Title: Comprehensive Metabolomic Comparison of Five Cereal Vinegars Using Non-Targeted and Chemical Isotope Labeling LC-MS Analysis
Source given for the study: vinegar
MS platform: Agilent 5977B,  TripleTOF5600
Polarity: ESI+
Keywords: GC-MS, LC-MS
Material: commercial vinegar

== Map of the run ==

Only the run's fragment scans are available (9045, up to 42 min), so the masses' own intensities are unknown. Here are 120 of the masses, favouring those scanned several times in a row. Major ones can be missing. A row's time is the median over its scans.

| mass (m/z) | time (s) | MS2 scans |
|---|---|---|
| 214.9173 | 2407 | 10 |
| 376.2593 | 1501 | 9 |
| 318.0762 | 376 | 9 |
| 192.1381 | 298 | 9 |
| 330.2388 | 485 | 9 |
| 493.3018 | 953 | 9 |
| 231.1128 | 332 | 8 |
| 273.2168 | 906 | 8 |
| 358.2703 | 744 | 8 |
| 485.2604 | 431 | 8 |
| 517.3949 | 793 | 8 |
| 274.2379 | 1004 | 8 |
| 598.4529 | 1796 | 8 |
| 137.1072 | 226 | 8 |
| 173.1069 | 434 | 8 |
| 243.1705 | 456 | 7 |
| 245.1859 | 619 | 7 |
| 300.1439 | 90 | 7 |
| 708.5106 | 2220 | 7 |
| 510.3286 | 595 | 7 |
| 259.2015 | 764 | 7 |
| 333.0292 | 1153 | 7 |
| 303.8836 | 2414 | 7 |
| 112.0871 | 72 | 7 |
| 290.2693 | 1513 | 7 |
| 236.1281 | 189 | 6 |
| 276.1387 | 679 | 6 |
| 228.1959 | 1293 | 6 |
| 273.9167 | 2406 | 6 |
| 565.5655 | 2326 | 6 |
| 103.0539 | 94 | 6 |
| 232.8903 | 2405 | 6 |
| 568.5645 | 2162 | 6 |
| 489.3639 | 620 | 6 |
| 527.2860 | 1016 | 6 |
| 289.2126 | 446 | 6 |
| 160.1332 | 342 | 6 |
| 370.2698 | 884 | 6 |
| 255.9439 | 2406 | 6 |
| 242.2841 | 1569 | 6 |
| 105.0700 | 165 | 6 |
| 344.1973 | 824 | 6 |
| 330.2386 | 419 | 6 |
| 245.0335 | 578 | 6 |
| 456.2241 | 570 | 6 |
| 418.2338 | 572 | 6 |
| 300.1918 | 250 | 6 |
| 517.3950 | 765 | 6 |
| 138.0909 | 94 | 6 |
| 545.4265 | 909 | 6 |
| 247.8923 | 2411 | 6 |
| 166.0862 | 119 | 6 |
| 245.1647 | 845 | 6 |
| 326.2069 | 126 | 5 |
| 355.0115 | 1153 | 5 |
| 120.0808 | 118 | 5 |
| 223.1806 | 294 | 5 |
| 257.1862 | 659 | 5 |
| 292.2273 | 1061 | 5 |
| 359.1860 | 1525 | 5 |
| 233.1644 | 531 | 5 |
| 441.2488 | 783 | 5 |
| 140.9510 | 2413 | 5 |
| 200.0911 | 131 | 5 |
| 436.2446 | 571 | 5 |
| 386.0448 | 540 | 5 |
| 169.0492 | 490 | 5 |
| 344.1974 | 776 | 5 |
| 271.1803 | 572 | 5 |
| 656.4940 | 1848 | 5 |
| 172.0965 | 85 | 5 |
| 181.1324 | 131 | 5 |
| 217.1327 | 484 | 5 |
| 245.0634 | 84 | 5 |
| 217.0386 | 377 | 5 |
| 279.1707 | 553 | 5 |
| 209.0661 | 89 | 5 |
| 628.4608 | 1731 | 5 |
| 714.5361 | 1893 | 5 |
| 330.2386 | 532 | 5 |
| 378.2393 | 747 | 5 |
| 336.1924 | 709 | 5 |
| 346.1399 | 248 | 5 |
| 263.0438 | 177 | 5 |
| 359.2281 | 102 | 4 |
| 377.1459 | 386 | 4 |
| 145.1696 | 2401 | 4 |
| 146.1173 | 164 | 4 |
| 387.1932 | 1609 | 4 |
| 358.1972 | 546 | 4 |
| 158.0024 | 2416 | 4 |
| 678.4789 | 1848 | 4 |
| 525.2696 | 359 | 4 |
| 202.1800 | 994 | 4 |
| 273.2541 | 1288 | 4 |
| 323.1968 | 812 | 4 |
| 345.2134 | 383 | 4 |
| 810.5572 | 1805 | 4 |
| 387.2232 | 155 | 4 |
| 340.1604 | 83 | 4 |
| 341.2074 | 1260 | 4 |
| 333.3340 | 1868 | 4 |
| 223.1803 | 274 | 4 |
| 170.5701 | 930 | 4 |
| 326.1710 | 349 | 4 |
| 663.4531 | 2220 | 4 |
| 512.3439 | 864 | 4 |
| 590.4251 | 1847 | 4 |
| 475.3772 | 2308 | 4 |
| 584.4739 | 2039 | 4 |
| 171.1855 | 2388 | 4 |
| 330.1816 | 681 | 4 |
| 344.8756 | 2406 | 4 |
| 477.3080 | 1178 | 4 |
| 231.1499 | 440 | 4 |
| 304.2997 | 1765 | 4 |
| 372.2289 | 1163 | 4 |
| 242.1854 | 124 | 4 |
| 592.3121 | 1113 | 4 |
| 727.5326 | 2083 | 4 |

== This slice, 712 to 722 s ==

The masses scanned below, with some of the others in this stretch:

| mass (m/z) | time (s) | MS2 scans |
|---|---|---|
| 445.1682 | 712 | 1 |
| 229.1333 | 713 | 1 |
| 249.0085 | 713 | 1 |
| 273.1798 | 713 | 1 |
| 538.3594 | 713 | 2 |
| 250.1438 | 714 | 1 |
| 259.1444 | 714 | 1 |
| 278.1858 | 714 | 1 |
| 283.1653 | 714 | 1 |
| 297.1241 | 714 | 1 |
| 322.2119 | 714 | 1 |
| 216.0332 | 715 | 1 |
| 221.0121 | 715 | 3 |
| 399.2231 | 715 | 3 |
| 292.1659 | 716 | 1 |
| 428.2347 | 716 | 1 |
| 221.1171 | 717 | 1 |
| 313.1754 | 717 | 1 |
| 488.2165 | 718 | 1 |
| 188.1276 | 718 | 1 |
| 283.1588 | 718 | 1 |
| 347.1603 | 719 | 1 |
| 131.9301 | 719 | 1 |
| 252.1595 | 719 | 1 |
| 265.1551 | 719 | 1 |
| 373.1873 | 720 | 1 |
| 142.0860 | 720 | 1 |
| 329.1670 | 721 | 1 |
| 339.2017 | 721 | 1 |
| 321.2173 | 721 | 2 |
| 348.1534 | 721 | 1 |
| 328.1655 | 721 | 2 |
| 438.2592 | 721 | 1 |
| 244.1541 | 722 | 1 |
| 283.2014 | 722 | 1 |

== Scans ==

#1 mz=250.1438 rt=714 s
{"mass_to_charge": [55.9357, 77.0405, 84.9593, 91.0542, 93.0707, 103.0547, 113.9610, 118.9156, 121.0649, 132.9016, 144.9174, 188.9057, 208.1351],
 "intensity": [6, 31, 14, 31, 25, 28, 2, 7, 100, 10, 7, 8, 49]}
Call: Composition C14H20NO3+; not identified further.
Annotated peaks:
m/z 91.0542 C7H7+
m/z 93.0707 C7H9+
m/z 103.0547 C8H7+
m/z 121.0649 C8H9O+
m/z 208.1351 C12H18NO2+

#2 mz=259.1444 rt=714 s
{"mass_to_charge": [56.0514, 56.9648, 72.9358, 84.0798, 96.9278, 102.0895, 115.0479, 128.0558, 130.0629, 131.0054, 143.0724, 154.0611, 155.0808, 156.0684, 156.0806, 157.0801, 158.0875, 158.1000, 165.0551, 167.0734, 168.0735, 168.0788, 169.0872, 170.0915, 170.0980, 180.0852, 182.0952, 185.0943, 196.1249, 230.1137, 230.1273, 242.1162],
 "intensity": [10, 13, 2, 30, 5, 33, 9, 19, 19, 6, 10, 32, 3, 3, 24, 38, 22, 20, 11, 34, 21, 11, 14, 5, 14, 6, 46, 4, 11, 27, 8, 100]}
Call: Ion C15H19N2O2+, likely [M+H]+ of C15H18N2O2; structure open.

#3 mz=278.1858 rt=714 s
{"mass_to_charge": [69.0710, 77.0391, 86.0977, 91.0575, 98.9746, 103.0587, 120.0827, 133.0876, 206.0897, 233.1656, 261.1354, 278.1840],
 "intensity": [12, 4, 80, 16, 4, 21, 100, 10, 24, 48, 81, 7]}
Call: Ion C15H24N3O2+, likely [M+H]+ of C15H23N3O2; structure open. Some main peaks are unassigned, so the spectrum may be mixed.

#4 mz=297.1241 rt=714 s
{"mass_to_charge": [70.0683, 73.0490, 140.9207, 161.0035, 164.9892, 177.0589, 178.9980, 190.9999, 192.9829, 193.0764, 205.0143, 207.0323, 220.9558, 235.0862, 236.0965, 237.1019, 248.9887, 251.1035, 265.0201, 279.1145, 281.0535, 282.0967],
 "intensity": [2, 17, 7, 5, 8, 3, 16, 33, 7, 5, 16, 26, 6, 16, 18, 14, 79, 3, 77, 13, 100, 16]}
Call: Likely siloxane background ion.

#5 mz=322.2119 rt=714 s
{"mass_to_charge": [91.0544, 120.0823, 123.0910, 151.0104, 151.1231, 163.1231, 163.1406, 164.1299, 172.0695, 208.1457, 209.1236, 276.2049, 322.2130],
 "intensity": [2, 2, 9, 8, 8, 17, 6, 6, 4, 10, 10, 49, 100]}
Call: Small ions: 163.1231 C10H15N2+, 151.1231 C9H15N2+. No confident formula. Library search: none.

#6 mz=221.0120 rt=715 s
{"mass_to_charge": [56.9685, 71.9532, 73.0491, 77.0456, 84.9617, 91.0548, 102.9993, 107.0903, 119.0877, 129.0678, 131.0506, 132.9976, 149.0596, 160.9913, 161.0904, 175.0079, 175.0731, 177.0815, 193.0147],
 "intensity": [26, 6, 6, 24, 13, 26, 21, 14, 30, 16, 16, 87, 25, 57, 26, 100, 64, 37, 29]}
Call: Precursor loses CH2O2 to 175.0079, C2H4O2 to 160.9913. No confident formula. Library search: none.

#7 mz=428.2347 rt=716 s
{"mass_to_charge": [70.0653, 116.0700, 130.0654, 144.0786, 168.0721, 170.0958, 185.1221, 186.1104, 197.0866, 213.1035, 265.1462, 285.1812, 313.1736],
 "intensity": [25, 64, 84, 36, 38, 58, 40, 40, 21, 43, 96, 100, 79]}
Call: Small ions: 130.0654 C9H8N+, 116.0700 C5H10NO2+, 70.0653 C4H8N+. Commonly read as 130.0654 (indole methylene), 70.0653 (proline immonium), though other structures fit. No confident formula. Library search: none.

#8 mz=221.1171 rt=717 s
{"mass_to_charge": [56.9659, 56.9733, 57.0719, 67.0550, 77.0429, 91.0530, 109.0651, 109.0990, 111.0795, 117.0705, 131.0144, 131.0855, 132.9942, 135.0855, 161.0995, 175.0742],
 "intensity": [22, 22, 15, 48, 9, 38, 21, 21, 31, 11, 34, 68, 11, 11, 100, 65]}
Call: Small ions: 131.0855 C10H11+, 117.0705 C9H9+, 67.0550 C5H7+. No confident formula. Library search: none.

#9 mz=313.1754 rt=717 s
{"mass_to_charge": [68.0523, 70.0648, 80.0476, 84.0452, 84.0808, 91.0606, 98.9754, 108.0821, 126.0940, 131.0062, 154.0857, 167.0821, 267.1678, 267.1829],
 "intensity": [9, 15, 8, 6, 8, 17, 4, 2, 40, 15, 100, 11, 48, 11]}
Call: Small ions: 84.0808 C5H10N+, 84.0452 C4H6NO+, 70.0648 C4H8N+. No confident formula. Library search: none.

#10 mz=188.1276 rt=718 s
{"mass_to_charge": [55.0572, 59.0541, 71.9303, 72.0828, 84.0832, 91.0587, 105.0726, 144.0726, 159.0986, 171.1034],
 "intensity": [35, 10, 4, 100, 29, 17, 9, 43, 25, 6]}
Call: Tentative composition C9H18NO3+. Some main peaks are unassigned, so the spectrum may be mixed.

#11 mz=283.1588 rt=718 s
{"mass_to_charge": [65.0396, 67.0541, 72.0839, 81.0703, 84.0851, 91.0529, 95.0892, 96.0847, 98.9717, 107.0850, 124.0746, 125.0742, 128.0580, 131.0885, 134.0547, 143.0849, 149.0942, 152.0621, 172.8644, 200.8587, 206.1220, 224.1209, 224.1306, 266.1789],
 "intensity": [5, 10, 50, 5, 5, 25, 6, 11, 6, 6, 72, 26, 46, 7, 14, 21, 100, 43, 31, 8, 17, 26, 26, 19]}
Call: Small ions: 81.0703 C6H9+, 67.0541 C5H7+. No confident formula. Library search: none.

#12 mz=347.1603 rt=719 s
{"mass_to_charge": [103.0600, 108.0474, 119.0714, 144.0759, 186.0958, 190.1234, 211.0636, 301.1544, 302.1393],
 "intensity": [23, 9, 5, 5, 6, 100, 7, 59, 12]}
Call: Precursor loses CH3NO to 302.1393, CH2O2 to 301.1544. Candidate ion formulas, none certain: C18H23N2O5+, score 0.88. If right, neutral C18H22N2O5, [M+H]+. Assuming C18H23N2O5+: assigned product ions: 302.1393 C17H20NO4+, 301.1544 C17H21N2O3+, 190.1234 C12H16NO+, 119.0714 C5H11O3+. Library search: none.

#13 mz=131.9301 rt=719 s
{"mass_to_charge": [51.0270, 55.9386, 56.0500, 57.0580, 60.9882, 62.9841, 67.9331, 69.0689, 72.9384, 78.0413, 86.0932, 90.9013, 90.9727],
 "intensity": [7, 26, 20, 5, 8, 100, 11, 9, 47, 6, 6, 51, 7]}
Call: Likely inorganic or metal-containing ion.

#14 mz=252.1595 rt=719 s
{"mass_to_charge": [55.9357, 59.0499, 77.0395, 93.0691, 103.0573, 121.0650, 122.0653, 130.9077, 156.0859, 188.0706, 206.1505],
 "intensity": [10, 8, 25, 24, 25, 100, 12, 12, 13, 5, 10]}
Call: Composition C14H22NO3+; not identified further.
Annotated peaks:
m/z 59.0499 C3H7O+
m/z 77.0395 C6H5+
m/z 93.0691 C7H9+
m/z 121.0650 C8H9O+

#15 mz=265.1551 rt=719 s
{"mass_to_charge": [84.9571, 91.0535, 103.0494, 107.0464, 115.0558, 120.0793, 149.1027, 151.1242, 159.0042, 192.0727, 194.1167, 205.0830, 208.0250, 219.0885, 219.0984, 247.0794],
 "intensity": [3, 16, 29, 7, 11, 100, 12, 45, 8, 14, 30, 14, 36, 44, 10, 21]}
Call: Tentative composition C14H21N2O3+. This scan alone may not settle the call.
Annotated peaks:
m/z 91.0535 C7H7+
m/z 103.0494 C3H7N2O2+
m/z 107.0464 C2H7N2O3+
m/z 151.1242 C9H15N2+
m/z 194.1167 C11H16NO2+
m/z 219.0885 C12H13NO3+•

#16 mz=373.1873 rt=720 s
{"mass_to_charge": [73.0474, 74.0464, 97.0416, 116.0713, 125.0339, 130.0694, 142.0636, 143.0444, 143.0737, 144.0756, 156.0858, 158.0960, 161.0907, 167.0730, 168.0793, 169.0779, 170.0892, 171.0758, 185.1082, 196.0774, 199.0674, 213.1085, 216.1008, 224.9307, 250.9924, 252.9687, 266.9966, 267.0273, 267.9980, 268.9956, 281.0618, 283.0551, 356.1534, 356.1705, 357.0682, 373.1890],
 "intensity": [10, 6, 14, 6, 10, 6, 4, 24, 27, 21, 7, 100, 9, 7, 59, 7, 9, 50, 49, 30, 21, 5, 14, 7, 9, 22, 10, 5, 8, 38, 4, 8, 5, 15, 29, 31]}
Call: Small ions: 143.0444 C5H7N2O3+, 116.0713 C5H10NO2+. No confident formula. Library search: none.

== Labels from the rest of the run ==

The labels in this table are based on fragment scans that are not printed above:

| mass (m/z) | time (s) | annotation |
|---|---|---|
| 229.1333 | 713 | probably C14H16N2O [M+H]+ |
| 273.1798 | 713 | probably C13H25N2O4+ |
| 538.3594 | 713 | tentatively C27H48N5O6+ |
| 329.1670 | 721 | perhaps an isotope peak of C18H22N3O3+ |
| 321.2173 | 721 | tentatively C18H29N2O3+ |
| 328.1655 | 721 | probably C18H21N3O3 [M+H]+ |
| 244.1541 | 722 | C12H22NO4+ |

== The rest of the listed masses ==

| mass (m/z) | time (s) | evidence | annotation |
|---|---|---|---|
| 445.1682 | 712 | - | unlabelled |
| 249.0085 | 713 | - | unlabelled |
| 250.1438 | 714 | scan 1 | C14H20NO3+ |
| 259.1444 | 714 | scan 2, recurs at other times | probably C15H18N2O2 [M+H]+ (perhaps background, or a peak's tail) |
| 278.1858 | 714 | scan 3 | probably C15H23N3O2 [M+H]+ (the spectrum may be mixed) |
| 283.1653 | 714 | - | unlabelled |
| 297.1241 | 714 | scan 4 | probably a siloxane background ion |
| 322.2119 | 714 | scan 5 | unlabelled |
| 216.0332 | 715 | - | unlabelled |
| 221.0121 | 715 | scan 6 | unlabelled |
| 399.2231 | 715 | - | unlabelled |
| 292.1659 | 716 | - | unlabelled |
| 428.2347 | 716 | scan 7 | unlabelled |
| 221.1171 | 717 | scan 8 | unlabelled |
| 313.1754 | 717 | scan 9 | unlabelled |
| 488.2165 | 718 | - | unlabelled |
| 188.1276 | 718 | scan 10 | tentatively C9H18NO3+ (the spectrum may be mixed) |
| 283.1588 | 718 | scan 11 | unlabelled |
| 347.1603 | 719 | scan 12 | unlabelled |
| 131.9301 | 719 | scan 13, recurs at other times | probably an inorganic or metal-containing ion (perhaps background, or a peak's tail) |
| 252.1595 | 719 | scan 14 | C14H22NO3+ |
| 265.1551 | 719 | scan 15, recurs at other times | tentatively C14H21N2O3+ (perhaps background, or a peak's tail) |
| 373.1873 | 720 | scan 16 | unlabelled |
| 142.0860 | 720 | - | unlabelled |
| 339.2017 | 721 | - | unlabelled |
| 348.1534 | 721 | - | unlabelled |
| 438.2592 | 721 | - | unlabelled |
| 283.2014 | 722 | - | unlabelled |